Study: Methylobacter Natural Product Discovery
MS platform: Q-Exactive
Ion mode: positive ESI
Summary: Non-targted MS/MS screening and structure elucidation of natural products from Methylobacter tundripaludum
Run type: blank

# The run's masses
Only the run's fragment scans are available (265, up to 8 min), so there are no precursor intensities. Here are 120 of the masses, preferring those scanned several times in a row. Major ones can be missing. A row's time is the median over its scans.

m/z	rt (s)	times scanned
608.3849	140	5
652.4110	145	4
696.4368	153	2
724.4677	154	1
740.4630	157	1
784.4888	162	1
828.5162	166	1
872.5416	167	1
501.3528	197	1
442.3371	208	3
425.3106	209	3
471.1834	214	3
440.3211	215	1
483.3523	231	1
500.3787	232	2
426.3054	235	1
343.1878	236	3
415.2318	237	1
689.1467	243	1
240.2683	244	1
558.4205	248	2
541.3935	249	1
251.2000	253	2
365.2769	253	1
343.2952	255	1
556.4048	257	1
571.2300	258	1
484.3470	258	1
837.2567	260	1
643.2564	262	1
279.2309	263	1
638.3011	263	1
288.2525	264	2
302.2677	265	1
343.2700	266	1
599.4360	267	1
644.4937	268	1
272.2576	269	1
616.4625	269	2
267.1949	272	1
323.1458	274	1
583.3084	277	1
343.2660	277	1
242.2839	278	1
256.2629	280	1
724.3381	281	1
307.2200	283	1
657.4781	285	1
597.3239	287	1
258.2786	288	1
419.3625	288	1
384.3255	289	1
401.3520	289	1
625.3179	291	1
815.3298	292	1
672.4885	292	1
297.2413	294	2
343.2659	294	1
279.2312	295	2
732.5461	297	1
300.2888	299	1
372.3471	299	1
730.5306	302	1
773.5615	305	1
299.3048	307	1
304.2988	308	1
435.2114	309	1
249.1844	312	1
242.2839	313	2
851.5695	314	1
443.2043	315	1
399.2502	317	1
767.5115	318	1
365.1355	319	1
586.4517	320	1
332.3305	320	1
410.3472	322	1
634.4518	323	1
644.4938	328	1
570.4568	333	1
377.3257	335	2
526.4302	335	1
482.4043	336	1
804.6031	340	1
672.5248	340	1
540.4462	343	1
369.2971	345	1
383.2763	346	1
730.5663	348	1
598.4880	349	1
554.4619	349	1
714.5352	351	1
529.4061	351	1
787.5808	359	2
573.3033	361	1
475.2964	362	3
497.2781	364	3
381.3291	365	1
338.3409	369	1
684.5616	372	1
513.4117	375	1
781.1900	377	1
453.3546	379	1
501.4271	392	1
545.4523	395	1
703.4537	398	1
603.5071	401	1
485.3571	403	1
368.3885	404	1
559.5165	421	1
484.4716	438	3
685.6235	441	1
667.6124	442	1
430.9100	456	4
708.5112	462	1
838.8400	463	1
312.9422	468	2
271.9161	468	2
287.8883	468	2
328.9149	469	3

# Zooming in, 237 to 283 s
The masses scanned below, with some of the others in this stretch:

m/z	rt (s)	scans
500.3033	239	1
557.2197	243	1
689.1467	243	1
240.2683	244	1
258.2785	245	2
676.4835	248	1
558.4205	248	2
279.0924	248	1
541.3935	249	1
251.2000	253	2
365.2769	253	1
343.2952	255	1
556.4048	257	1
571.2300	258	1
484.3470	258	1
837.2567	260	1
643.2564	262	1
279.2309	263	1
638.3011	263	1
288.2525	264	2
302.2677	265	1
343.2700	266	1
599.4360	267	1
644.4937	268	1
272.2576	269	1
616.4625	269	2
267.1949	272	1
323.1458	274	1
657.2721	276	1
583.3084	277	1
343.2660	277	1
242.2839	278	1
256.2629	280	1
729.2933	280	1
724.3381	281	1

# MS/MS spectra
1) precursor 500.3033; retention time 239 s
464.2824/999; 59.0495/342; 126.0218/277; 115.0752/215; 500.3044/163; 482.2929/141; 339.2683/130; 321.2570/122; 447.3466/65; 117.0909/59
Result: [M+H]+ of C26H45NO6S; best candidate, uncertain: Taurodeoxycholic acid, CC(CCC(=O)NCCS(=O)(=O)O)C1CCC2C3CCC4CC(O)CCC4(C)C3CC(O)C12C. Class: Steroids and steroid derivatives.
Annotated peaks: 500.3044 = precursor; 482.2929 = C26H44NO5S+ loss of H2O; 464.2824 = C26H42NO4S+ loss of 2 H2O; 339.2683 = C24H35O+; 321.2570 = C24H33+; 126.0218 = C2H8NO3S+; 117.0909 = C6H13O2+; 115.0752 = C6H11O2+; 59.0495 = C3H7O+
Candidates for C26H45NO6S [M+H]+, with the chance of each: Taurodeoxycholic acid, CC(CCC(=O)NCCS(=O)(=O)O)C1CCC2C3CCC4CC(O)CCC4(C)C3CC(O)C12C: 69%; CC(CCC(=O)NCCS(=O)(=O)O)C1CCC2C1C(C)CC1C2C(O)CC2CC(O)CCC21C: 4%; Taurochenodeoxycholic acid, CC(CCC(=O)NCCS(=O)(=O)O)C1CCC2C3C(O)CC4CC(O)CCC4(C)C3CCC12C: 3%; something else: 24%

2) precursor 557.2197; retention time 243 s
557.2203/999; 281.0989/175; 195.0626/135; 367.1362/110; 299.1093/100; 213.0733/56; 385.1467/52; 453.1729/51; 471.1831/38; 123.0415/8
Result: Likely CC(O)CC(=O)OC(C)CC(=O)OC(C)CC(=O)OC(C)CC(=O)OC(C)CC(=O)OC(C)CC(=O)O (C24H38O13, [M+Na]+). Class: Carboxylic acids and derivatives.
Annotated peaks: 557.2203 = precursor; 471.1831 = C20H32NaO11+ loss of C4H6O2; 453.1729 = C20H30NaO10+ loss of C4H8O3; 385.1467 = C16H26NaO9+ loss of C8H12O4; 367.1362 = C16H24NaO8+ loss of C8H14O5; 299.1093 = C12H20NaO7+; 281.0989 = C12H18NaO6+; 213.0733 = C8H14NaO5+; 195.0626 = C8H12NaO4+; 123.0415 = C5H8NaO2+
Candidates for C24H38O13 [M+Na]+, with the chance of each: CC(O)CC(=O)OC(C)CC(=O)OC(C)CC(=O)OC(C)CC(=O)OC(C)CC(=O)OC(C)CC(=O)O: 79%; something else: 21%

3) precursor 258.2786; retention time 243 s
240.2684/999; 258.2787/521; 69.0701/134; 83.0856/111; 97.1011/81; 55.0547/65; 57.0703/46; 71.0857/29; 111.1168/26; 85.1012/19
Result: Likely formula C16H35NO ([M+H]+, ion C16H36NO+).
Annotated peaks: 258.2787 = precursor; 240.2684 = C16H34N+ loss of H2O; 97.1011 = C7H13+; 83.0856 = C6H11+; 69.0701 = C5H9+; 57.0703 = C4H9+; 55.0547 = C4H7+
Candidates for C16H35NO [M+H]+, with the chance of each: 1-aminohexadecan-2-ol, CCCCCCCCCCCCCCC(O)CN: 22%; CCCCCCCCCCCCC(O)CCCN (in silico): 3%; something else: 75%

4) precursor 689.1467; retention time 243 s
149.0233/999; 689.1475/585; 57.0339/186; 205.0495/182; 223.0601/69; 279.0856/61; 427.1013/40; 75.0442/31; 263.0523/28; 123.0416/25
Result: Ranked ion formulas (unconfirmed): C33H30NaO15+, score 0.54. Top candidate: [M+Na]+ of C33H30O15. Assuming C33H30NaO15+: fragments: 279.0856 C14H15O6+, 223.0601 C11H11O5+, 205.0495 C11H9O4+, 149.0233 C8H5O3+, 57.0339 C3H5O+.

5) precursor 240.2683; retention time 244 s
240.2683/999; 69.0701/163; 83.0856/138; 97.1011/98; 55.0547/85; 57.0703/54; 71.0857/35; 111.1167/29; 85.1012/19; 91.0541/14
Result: Elutes with scan 3, and the two masses fit one molecule, C16H35NO, as [M+H]+ there and [M+H-H2O]+ here. So this ion is probably C16H34N+.
Annotated peaks: 240.2683 = precursor; 111.1167 = C8H15+ loss of C8H19N; 97.1011 = C7H13+ loss of C9H21N; 85.1012 = C6H13+ loss of C10H21N; 83.0856 = C6H11+ loss of C10H23N; 71.0857 = C5H11+ loss of C11H23N; 69.0701 = C5H9+ loss of C11H25N; 57.0703 = C4H9+ loss of C12H25N; 55.0547 = C4H7+ loss of C12H27N

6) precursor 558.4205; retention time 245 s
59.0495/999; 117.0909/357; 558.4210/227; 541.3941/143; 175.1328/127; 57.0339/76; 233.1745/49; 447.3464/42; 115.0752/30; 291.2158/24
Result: [M+NH4]+ of C27H56O10: PPG (9), CC(O)COC(C)COC(C)COC(C)COC(C)COC(C)COC(C)COC(C)COC(C)CO. Class: Organooxygen compounds.
Annotated peaks: 558.4210 = precursor; 541.3941 = C27H57O10+ loss of NH3; 233.1745 = C12H25O4+; 175.1328 = C9H19O3+; 117.0909 = C6H13O2+; 59.0495 = C3H7O+; 57.0339 = C3H5O+
Candidates for C27H56O10 [M+NH4]+, with the chance of each: PPG (9), CC(O)COC(C)COC(C)COC(C)COC(C)COC(C)COC(C)COC(C)COC(C)CO: 96%; something else: 4%

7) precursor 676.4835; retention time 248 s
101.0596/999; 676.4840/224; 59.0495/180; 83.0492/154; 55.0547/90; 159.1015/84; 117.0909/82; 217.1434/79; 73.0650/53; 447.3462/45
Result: By mass alone: 159.1015 C8H15O3+, 117.0909 C6H13O2+, 101.0596 C5H9O2+, 83.0492 C5H7O+, 73.0650 C4H9O+, 59.0495 C3H7O+, 55.0547 C4H7+.

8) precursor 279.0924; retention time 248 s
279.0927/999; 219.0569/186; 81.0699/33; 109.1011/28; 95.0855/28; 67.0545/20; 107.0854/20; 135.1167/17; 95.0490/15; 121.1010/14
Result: Ion formula C18H16OP+; adduct and structure open.

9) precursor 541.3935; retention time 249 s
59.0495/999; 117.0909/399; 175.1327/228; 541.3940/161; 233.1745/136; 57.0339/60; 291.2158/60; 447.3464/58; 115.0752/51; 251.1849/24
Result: Comes out with scan 6, and the two masses fit one molecule, C27H56O10, as [M+NH4]+ there and [M+H]+ here. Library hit: PPG (9); C27H56O10; [M+H]+; CC(O)COC(C)COC(C)COC(C)COC(C)COC(C)COC(C)COC(C)COC(C)CO. Compound class: Organic oxygen compounds > Organooxygen compounds.
Annotated peaks: 541.3940 = precursor; 233.1745 = C12H25O4+; 175.1327 = C9H19O3+; 117.0909 = C6H13O2+; 115.0752 = C6H11O2+; 59.0495 = C3H7O+; 57.0339 = C3H5O+

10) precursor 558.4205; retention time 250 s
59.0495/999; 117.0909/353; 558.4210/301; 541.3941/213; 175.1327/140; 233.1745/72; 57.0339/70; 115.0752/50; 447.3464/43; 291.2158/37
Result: Likely PPG (9), CC(O)COC(C)COC(C)COC(C)COC(C)COC(C)COC(C)COC(C)COC(C)CO (C27H56O10, [M+NH4]+). Class: Organooxygen compounds.
Annotated peaks: 558.4210 = precursor; 541.3941 = C27H57O10+ loss of NH3; 233.1745 = C12H25O4+; 175.1327 = C9H19O3+; 117.0909 = C6H13O2+; 115.0752 = C6H11O2+; 59.0495 = C3H7O+; 57.0339 = C3H5O+
Candidates for C27H56O10 [M+NH4]+, with the chance of each: PPG (9), CC(O)COC(C)COC(C)COC(C)COC(C)COC(C)COC(C)COC(C)COC(C)CO: 85%; something else: 15%

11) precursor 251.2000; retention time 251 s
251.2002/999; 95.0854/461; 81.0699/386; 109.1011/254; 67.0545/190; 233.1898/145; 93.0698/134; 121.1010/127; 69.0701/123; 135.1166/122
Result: Ion formula C16H27O2+; adduct and structure open. Class: Fatty Acyls.
Annotated peaks: 251.2002 = precursor; 233.1898 = C16H25O+ loss of H2O; 135.1166 = C10H15+ loss of C6H12O2; 121.1010 = C9H13+ loss of C7H14O2; 109.1011 = C8H13+ loss of C8H14O2; 95.0854 = C7H11+ loss of C9H16O2; 93.0698 = C7H9+ loss of C9H18O2; 81.0699 = C6H9+ loss of C10H18O2; 69.0701 = C5H9+ loss of C11H18O2; 67.0545 = C5H7+ loss of C11H20O2

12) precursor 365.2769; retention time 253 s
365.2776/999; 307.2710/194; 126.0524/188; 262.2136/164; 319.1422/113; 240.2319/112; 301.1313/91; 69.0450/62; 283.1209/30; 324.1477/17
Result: Likely Lauramidopropyl betaine, CCCCCCCCCCCC(=O)NCCC[N+](C)(C)CC(=O)[O-] or a close isomer (C19H38N2O3, [M+Na]+). Class: Carboxylic acids and derivatives.
Annotated peaks: 365.2776 = precursor; 307.2710 = C17H36N2NaO+ loss of C2H2O2; 262.2136 = C15H29NNaO+ loss of C4H9NO2; 240.2319 = C15H30NO+ loss of C4H8NNaO2; 126.0524 = C4H9NNaO2+; 69.0450 = C3H5N2+

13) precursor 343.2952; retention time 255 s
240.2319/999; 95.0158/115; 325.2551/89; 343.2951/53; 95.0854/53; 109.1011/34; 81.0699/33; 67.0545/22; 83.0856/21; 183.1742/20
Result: Appears at about the same time as scan 12, and the two masses fit one molecule, C19H38N2O3, as [M+Na]+ there and [M+H]+ here. Going by this scan only: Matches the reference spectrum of Lauramidopropyl betaine. Formula C19H39N2O3, ion [M]+, structure CCCCCCCCCCCC(=O)NCCC[N+](C)(C)CC(=O)O. Chain isomers are possible. (Carboxylic acids and derivatives).
Annotated peaks: 343.2951 = precursor; 240.2319 = C15H30NO+ loss of C4H9NO2; 109.1011 = C8H13+; 95.0854 = C7H11+; 67.0545 = C5H7+

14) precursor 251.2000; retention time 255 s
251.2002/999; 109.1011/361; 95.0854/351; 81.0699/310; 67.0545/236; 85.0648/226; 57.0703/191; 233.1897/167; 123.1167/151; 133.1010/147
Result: Ion formula C16H27O2+; adduct and structure open. Class: Fatty Acyls.
Annotated peaks: 251.2002 = precursor; 233.1897 = C16H25O+ loss of H2O; 133.1010 = C10H13+ loss of C6H14O2; 123.1167 = C9H15+ loss of C7H12O2; 109.1011 = C8H13+ loss of C8H14O2; 95.0854 = C7H11+ loss of C9H16O2; 85.0648 = C5H9O+ loss of C11H18O; 81.0699 = C6H9+ loss of C10H18O2; 67.0545 = C5H7+ loss of C11H20O2; 57.0703 = C4H9+ loss of C12H18O2

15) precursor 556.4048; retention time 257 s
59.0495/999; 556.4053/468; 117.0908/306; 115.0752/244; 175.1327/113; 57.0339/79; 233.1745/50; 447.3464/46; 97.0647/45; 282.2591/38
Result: Likely formula C27H54O10 ([M+NH4]+, ion C27H58NO10+). Class: Organooxygen compounds.
Annotated peaks: 556.4053 = precursor; 233.1745 = C12H25O4+; 175.1327 = C9H19O3+; 117.0908 = C6H13O2+; 115.0752 = C6H11O2+; 97.0647 = C6H9O+; 59.0495 = C3H7O+; 57.0339 = C3H5O+
Candidates for C27H54O10 [M+NH4]+, with the chance of each: CC(O)COC(C)COC(C)COC(C)COC(C)COC(C)COC(C)COC(C)COCC1CO1 (in silico): 11%; CC(CO)OCC(C)OCC(C)OCC(C)OCC(C)OCC(C)OCC(C)OCC(C)OCC1CO1 (in silico): 3%; something else: 86%

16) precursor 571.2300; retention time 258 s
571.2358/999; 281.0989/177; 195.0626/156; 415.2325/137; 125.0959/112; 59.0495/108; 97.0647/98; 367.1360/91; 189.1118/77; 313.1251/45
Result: By mass alone: 125.0959 C8H13O+, 97.0647 C6H9O+, 59.0495 C3H7O+.

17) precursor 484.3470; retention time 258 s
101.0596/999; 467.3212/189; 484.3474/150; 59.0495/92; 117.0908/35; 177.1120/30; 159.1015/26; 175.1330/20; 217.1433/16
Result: Likely formula C23H46O9 ([M+NH4]+, ion C23H50NO9+).
Annotated peaks: 484.3474 = precursor; 467.3212 = C23H47O9+ loss of NH3; 101.0596 = C5H9O2+; 59.0495 = C3H7O+
Candidates for C23H46O9 [M+NH4]+, with the chance of each: CC(=O)OC(C)COC(C)COC(C)COC(C)COC(C)COC(C)COC(C)CO (in silico): 10%; CC(=O)OCC(C)OCC(C)OCC(C)OCC(C)OCC(C)OCC(C)OCC(C)O (in silico): 9%; something else: 81%

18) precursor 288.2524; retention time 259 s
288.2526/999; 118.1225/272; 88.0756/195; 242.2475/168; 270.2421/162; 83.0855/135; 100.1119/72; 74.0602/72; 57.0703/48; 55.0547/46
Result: Ion formula C16H34NO3+; adduct and structure open.
Annotated peaks: 288.2526 = precursor; 270.2421 = C16H32NO2+ loss of H2O; 242.2475 = C15H32NO+ loss of CH2O2; 118.1225 = C6H16NO+ loss of C10H18O2; 100.1119 = C6H14N+ loss of C10H20O3; 88.0756 = C4H10NO+; 83.0855 = C6H11+; 74.0602 = C3H8NO+; 57.0703 = C4H9+; 55.0547 = C4H7+

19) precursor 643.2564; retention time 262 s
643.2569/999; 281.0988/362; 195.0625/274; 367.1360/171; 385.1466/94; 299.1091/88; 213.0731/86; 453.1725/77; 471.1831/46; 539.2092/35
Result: Likely CC(O)CC(=O)OC(C)CC(=O)OC(C)CC(=O)OC(C)CC(=O)OC(C)CC(=O)OC(C)CC(=O)OC(C)CC(=O)O (C28H44O15, [M+Na]+). Class: Carboxylic acids and derivatives.
Annotated peaks: 643.2569 = precursor; 539.2092 = C24H36NaO12+ loss of C4H8O3; 471.1831 = C20H32NaO11+ loss of C8H12O4; 453.1725 = C20H30NaO10+ loss of C8H14O5; 385.1466 = C16H26NaO9+; 367.1360 = C16H24NaO8+; 299.1091 = C12H20NaO7+; 281.0988 = C12H18NaO6+; 213.0731 = C8H14NaO5+; 195.0625 = C8H12NaO4+
Candidates for C28H44O15 [M+Na]+, with the chance of each: CC(O)CC(=O)OC(C)CC(=O)OC(C)CC(=O)OC(C)CC(=O)OC(C)CC(=O)OC(C)CC(=O)OC(C)CC(=O)O: 80%; something else: 20%

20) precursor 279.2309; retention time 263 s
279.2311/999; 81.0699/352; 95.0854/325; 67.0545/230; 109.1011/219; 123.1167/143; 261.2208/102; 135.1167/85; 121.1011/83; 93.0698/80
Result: Ion formula C18H31O2+; adduct and structure open. Class: Fatty Acyls.
Annotated peaks: 279.2311 = precursor; 261.2208 = C18H29O+ loss of H2O; 135.1167 = C10H15+ loss of C8H16O2; 123.1167 = C9H15+ loss of C9H16O2; 121.1011 = C9H13+ loss of C9H18O2; 109.1011 = C8H13+ loss of C10H18O2; 95.0854 = C7H11+ loss of C11H20O2; 93.0698 = C7H9+ loss of C11H22O2; 81.0699 = C6H9+ loss of C12H22O2; 67.0545 = C5H7+

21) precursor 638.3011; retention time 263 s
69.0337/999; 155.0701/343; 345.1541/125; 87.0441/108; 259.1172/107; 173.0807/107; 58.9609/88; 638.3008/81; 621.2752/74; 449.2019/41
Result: Comes out with scan 19, and the two masses fit one molecule, C28H44O15, as [M+Na]+ there and [M+NH4]+ here. Likely CC(O)CC(=O)OC(C)CC(=O)OC(C)CC(=O)OC(C)CC(=O)OC(C)CC(=O)OC(C)CC(=O)OC(C)CC(=O)O (C28H44O15, [M+NH4]+). Class: Carboxylic acids and derivatives.
Annotated peaks: 638.3008 = precursor; 621.2752 = C28H45O15+ loss of NH3; 449.2019 = C20H33O11+ loss of C8H15NO4; 345.1541 = C16H25O8+; 259.1172 = C12H19O6+; 173.0807 = C8H13O4+; 155.0701 = C8H11O3+; 87.0441 = C4H7O2+; 69.0337 = C4H5O+
Candidates for C28H44O15 [M+NH4]+, with the chance of each: CC(O)CC(=O)OC(C)CC(=O)OC(C)CC(=O)OC(C)CC(=O)OC(C)CC(=O)OC(C)CC(=O)OC(C)CC(=O)O: 75%; something else: 25%

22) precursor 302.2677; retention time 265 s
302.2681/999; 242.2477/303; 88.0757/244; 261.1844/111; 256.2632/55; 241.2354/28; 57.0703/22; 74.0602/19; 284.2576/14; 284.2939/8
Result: Ion formula C17H36NO3+; adduct and structure open. Class: Carboxylic acids and derivatives.
Annotated peaks: 302.2681 = precursor; 284.2576 = C17H34NO2+ loss of H2O; 256.2632 = C16H34NO+ loss of CH2O2; 242.2477 = C15H32NO+ loss of C2H4O2; 88.0757 = C4H10NO+; 74.0602 = C3H8NO+; 57.0703 = C4H9+

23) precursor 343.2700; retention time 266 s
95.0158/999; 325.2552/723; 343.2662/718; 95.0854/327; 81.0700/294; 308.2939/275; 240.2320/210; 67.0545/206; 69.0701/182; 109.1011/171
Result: By mass alone: 109.1011 C8H13+, 95.0854 C7H11+, 81.0700 C6H9+, 69.0701 C5H9+, 67.0545 C5H7+.

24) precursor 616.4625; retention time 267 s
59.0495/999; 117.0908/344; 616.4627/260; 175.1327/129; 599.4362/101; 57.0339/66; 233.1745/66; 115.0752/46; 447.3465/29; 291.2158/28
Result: Likely PPG (10), CC(O)COC(C)COC(C)COC(C)COC(C)COC(C)COC(C)COC(C)COC(C)COC(C)CO (C30H62O11, [M+NH4]+). Class: Organooxygen compounds.
Annotated peaks: 616.4627 = precursor; 599.4362 = C30H63O11+ loss of NH3; 233.1745 = C12H25O4+; 175.1327 = C9H19O3+; 117.0908 = C6H13O2+; 115.0752 = C6H11O2+; 59.0495 = C3H7O+; 57.0339 = C3H5O+
Candidates for C30H62O11 [M+NH4]+, with the chance of each: PPG (10), CC(O)COC(C)COC(C)COC(C)COC(C)COC(C)COC(C)COC(C)COC(C)COC(C)CO: 81%; CC(O)COC(C)COC(C)COC(C)COC(C)COCC(C)OCC(C)OCC(C)OCC(C)OCC(C)O: 6%; something else: 13%

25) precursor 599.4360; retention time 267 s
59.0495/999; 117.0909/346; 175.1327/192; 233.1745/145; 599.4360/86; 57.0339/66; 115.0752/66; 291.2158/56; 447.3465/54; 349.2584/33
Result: Comes out with scan 24, and the two masses fit one molecule, C30H62O11, as [M+NH4]+ there and [M+H]+ here. [M+H]+ of PPG (10) (C30H62O11); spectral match. CC(O)COC(C)COC(C)COC(C)COC(C)COC(C)COC(C)COC(C)COC(C)COC(C)CO. Belongs to Organic oxygen compounds / Organooxygen compounds.
Annotated peaks: 599.4360 = precursor; 233.1745 = C12H25O4+; 175.1327 = C9H19O3+; 117.0909 = C6H13O2+; 115.0752 = C6H11O2+; 59.0495 = C3H7O+; 57.0339 = C3H5O+

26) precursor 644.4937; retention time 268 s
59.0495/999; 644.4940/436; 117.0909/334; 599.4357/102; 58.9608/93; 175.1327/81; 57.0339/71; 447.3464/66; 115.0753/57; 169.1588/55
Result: [M+NH4]+ of C32H66O11; best candidate, uncertain: CCOC(C)COC(C)COC(C)COC(C)COC(C)COC(C)COC(C)COC(C)COC(C)COC(C)CO. Class: Organooxygen compounds.
Annotated peaks: 644.4940 = precursor; 599.4357 = C30H63O11+ loss of C2H7N; 175.1327 = C9H19O3+; 169.1588 = C11H21O+; 117.0909 = C6H13O2+; 115.0753 = C6H11O2+; 59.0495 = C3H7O+; 57.0339 = C3H5O+
Candidates for C32H66O11 [M+NH4]+, with the chance of each: CCOC(C)COC(C)COC(C)COC(C)COC(C)COC(C)COC(C)COC(C)COC(C)COC(C)CO: 61%; something else: 39%

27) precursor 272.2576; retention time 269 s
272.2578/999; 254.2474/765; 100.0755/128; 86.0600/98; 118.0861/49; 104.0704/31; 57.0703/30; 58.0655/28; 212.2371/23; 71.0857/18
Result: Likely formula C16H33NO2 ([M+H]+, ion C16H34NO2+).
Annotated peaks: 272.2578 = precursor; 254.2474 = C16H32NO+ loss of H2O; 118.0861 = C5H12NO2+ loss of C11H22; 104.0704 = C4H10NO2+ loss of C12H24; 100.0755 = C5H10NO+ loss of C11H24O; 86.0600 = C4H8NO+ loss of C12H26O
Candidates for C16H33NO2 [M+H]+, with the chance of each: CCCCCCCCCCCCN1CCOC(O)C1 (in silico): 11%; something else: 89%

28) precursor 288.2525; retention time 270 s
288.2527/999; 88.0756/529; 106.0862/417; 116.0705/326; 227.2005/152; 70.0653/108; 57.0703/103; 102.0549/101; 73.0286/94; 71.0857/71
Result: Likely formula C16H33NO3 ([M+H]+, ion C16H34NO3+). Class: Carboxylic acids and derivatives.
Annotated peaks: 288.2527 = precursor; 227.2005 = C14H27O2+ loss of C2H7NO; 116.0705 = C5H10NO2+ loss of C11H24O; 106.0862 = C4H12NO2+ loss of C12H22O; 102.0549 = C4H8NO2+ loss of C12H26O; 88.0756 = C4H10NO+; 73.0286 = C3H5O2+; 71.0857 = C5H11+; 70.0653 = C4H8N+; 57.0703 = C4H9+

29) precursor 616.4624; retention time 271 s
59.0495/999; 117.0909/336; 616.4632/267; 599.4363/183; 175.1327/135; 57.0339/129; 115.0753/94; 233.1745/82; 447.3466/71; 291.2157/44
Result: Likely PPG (10), CC(O)COC(C)COC(C)COC(C)COC(C)COC(C)COC(C)COC(C)COC(C)COC(C)CO (C30H62O11, [M+NH4]+). Class: Organooxygen compounds.
Annotated peaks: 616.4632 = precursor; 599.4363 = C30H63O11+ loss of NH3; 291.2157 = C15H31O5+; 233.1745 = C12H25O4+; 175.1327 = C9H19O3+; 117.0909 = C6H13O2+; 115.0753 = C6H11O2+; 59.0495 = C3H7O+; 57.0339 = C3H5O+
Candidates for C30H62O11 [M+NH4]+, with the chance of each: PPG (10), CC(O)COC(C)COC(C)COC(C)COC(C)COC(C)COC(C)COC(C)COC(C)COC(C)CO: 80%; CC(O)COC(C)COC(C)COC(C)COC(C)COCC(C)OCC(C)OCC(C)OCC(C)OCC(C)O: 6%; something else: 14%

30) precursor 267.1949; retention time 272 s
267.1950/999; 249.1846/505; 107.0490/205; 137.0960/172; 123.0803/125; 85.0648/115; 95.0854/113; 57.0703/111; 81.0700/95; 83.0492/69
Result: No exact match. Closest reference: FA 18:2;O3 ([M+H-2H2O]+ 293.2111), shifted by -26.0157 (-C2H2). Ion formula C16H27O3+. The formula is firmer than the structure.
Annotated peaks: 267.1950 = precursor; 249.1846 = C16H25O2+ loss of H2O; 137.0960 = C9H13O+ loss of C7H14O2; 123.0803 = C8H11O+ loss of C8H16O2; 107.0490 = C7H7O+ loss of C9H20O2; 95.0854 = C7H11+ loss of C9H16O3; 83.0492 = C5H7O+ loss of C11H20O2; 81.0700 = C6H9+ loss of C10H18O3; 57.0703 = C4H9+

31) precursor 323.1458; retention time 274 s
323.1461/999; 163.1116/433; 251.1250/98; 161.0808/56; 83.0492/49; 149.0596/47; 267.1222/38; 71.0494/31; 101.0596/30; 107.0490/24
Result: Ranked ion formulas (unconfirmed): C15H24NaO6+, score 0.19; C13H27N2O3S2+, score 0.08. By mass alone: 163.1116 C11H15O+, 161.0808 C7H13O4+, 107.0490 C7H7O+, 101.0596 C5H9O2+, 83.0492 C5H7O+, 71.0494 C4H7O+.

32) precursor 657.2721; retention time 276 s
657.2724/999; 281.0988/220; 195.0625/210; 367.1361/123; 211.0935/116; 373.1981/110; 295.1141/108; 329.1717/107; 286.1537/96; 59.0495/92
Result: Ranked ion formulas (unconfirmed): C29H46NaO15+, score 0.11. By mass alone: 59.0495 C3H7O+.

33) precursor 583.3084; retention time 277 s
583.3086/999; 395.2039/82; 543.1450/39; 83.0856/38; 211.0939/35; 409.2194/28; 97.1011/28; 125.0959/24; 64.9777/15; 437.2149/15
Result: By mass alone: 125.0959 C8H13O+, 97.1011 C7H13+, 83.0856 C6H11+.

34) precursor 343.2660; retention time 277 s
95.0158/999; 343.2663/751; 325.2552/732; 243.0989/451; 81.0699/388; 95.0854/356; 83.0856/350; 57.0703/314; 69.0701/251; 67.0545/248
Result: Best ion formula, uncertain: C20H39O2S+.
Annotated peaks: 343.2663 = precursor; 325.2552 = C20H37OS+ loss of H2O; 95.0854 = C7H11+; 95.0158 = C2H7O2S+; 83.0856 = C6H11+; 81.0699 = C6H9+; 69.0701 = C5H9+; 67.0545 = C5H7+; 57.0703 = C4H9+
Candidates for C20H38O2S [M+H]+, with the chance of each: CCCCCC=CCC=CCCCCCCCCS(=O)CCO (in silico): 16%; something else: 84%

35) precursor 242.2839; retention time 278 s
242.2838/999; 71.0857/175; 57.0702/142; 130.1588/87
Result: Ion formula C16H36N+; adduct and structure open. Class: Organonitrogen compounds.
Annotated peaks: 242.2838 = precursor; 130.1588 = C8H20N+ loss of C8H16; 71.0857 = C5H11+ loss of C11H25N; 57.0702 = C4H9+ loss of C12H27N

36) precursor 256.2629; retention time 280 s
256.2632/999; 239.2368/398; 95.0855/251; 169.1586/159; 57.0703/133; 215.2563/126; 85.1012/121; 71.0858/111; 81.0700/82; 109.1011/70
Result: Likely formula C16H33NO ([M+H]+, ion C16H34NO+).
Annotated peaks: 256.2632 = precursor; 239.2368 = C16H31O+ loss of NH3; 169.1586 = C11H21O+ loss of C5H13N; 109.1011 = C8H13+; 95.0855 = C7H11+; 85.1012 = C6H13+ loss of C10H21NO; 81.0700 = C6H9+; 71.0858 = C5H11+ loss of C11H23NO; 57.0703 = C4H9+ loss of C12H25NO
Candidates for C16H33NO [M+H]+, with the chance of each: 1-aminohexadecan-6-one, CCCCCCCCCCC(=O)CCCCCN: 28%; something else: 72%

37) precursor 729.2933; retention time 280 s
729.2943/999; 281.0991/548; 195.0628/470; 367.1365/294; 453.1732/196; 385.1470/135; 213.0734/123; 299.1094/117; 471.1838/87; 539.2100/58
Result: Likely formula C32H50O17 ([M+Na]+, ion C32H50NaO17+). Class: Carboxylic acids and derivatives.
Annotated peaks: 729.2943 = precursor; 385.1470 = C16H26NaO9+; 367.1365 = C16H24NaO8+; 299.1094 = C12H20NaO7+; 281.0991 = C12H18NaO6+; 213.0734 = C8H14NaO5+; 195.0628 = C8H12NaO4+
Candidates for C32H50O17 [M+Na]+, with the chance of each: CC(O)CC(=O)OC(C)CC(=O)OC(C)CC(=O)OC(C)CC(=O)OC(C)CC(=O)OC(C)CC(=O)OC(C)CC(=O)OC(C)CC(=O)O (in silico): 23%; something else: 77%

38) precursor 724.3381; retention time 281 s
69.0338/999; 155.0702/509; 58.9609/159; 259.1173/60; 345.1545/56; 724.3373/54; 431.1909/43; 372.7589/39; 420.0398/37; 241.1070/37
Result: Elutes with scan 37, and the two masses fit one molecule, C32H50O17, as [M+Na]+ there and [M+NH4]+ here. That would make the ion C32H54NO17+.
Annotated peaks: 724.3373 = precursor; 431.1909 = C20H31O10+; 345.1545 = C16H25O8+; 259.1173 = C12H19O6+; 155.0702 = C8H11O3+; 69.0338 = C4H5O+
Candidates for C32H50O17 [M+NH4]+, with the chance of each: CC(O)CC(=O)OC(C)CC(=O)OC(C)CC(=O)OC(C)CC(=O)OC(C)CC(=O)OC(C)CC(=O)OC(C)CC(=O)OC(C)CC(=O)O (in silico): 23%; something else: 77%

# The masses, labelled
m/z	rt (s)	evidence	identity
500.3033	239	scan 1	tentatively Taurodeoxycholic acid, C26H45NO6S [M+H]+
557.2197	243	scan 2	likely CC(O)CC(=O)OC(C)CC(=O)OC(C)CC(=O)OC(C)CC(=O)OC(C)CC(=O)OC(C)CC(=O)O, C24H38O13 [M+Na]+, usually a lab contaminant
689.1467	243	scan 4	no label
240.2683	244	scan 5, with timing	probably [M+H-H2O]+ of the molecule that gives 258.2785 (C16H35NO)
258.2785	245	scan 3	probably C16H35NO [M+H]+
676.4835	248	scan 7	no label
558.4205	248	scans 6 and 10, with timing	probably [M+NH4]+ of the molecule that gives 541.3935 (putatively PPG (9)), usually a lab contaminant
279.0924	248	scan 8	probably C18H16OP+
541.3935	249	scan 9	putatively PPG (9), C27H56O10 [M+H]+, usually a lab contaminant
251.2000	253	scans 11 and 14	C16H27O2+
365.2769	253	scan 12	likely Lauramidopropyl betaine or an isomer, C19H38N2O3 [M+Na]+, usually a lab contaminant
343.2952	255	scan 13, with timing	putatively Lauramidopropyl betaine or an isomer, C19H39N2O3 [M]+, usually a lab contaminant, though it may just be [M+H]+ of the molecule that gives 365.2769 (likely Lauramidopropyl betaine or an isomer), usually a lab contaminant
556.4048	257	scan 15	probably C27H54O10 [M+NH4]+
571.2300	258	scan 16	no label
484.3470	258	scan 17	probably C23H46O9 [M+NH4]+
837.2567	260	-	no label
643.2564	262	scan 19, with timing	probably [M+Na]+ of the molecule that gives 638.3011 (C28H44O15), usually a lab contaminant
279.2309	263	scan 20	C18H31O2+
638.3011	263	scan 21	likely CC(O)CC(=O)OC(C)CC(=O)OC(C)CC(=O)OC(C)CC(=O)OC(C)CC(=O)OC(C)CC(=O)OC(C)CC(=O)O, C28H44O15 [M+NH4]+, usually a lab contaminant
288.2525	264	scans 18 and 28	probably C16H33NO3 [M+H]+
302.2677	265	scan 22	C17H36NO3+
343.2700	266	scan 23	no label
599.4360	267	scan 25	putatively PPG (10), C30H62O11 [M+H]+, usually a lab contaminant
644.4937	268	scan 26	tentatively CCOC(C)COC(C)COC(C)COC(C)COC(C)COC(C)COC(C)COC(C)COC(C)COC(C)CO, C32H66O11 [M+NH4]+, usually a lab contaminant
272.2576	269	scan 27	probably C16H33NO2 [M+H]+
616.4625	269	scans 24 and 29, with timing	probably [M+NH4]+ of the molecule that gives 599.4360 (putatively PPG (10)), usually a lab contaminant
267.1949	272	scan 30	C16H27O3+
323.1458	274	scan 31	no label
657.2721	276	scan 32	no label
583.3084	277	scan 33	no label
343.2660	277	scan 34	tentatively C20H39O2S+
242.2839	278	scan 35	C16H36N+
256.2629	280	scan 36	probably C16H33NO [M+H]+
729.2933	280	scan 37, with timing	probably [M+Na]+ of the molecule that gives 724.3381 (C32H50O17)
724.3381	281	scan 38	probably C32H50O17 [M+NH4]+

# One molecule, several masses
- At 245 s, 2 masses probably come from one molecule, C16H35NO: 258.2785 [M+H]+ and 240.2683 [M+H-H2O]+.
- At 249 s, 2 masses probably come from one molecule, putatively PPG (9) (C27H56O10), usually a lab contaminant: 541.3935 [M+H]+ and 558.4205 [M+NH4]+.
- At 263 s, 2 masses probably come from one molecule, likely CC(O)CC(=O)OC(C)CC(=O)OC(C)CC(=O)OC(C)CC(=O)OC(C)CC(=O)OC(C)CC(=O)OC(C)CC(=O)O (C28H44O15), usually a lab contaminant: 638.3011 [M+NH4]+ and 643.2564 [M+Na]+.
- At 267 s, 2 masses probably come from one molecule, putatively PPG (10) (C30H62O11), usually a lab contaminant: 599.4360 [M+H]+ and 616.4625 [M+NH4]+.
- At 281 s, 2 masses probably come from one molecule, C32H50O17: 724.3381 [M+NH4]+ and 729.2933 [M+Na]+.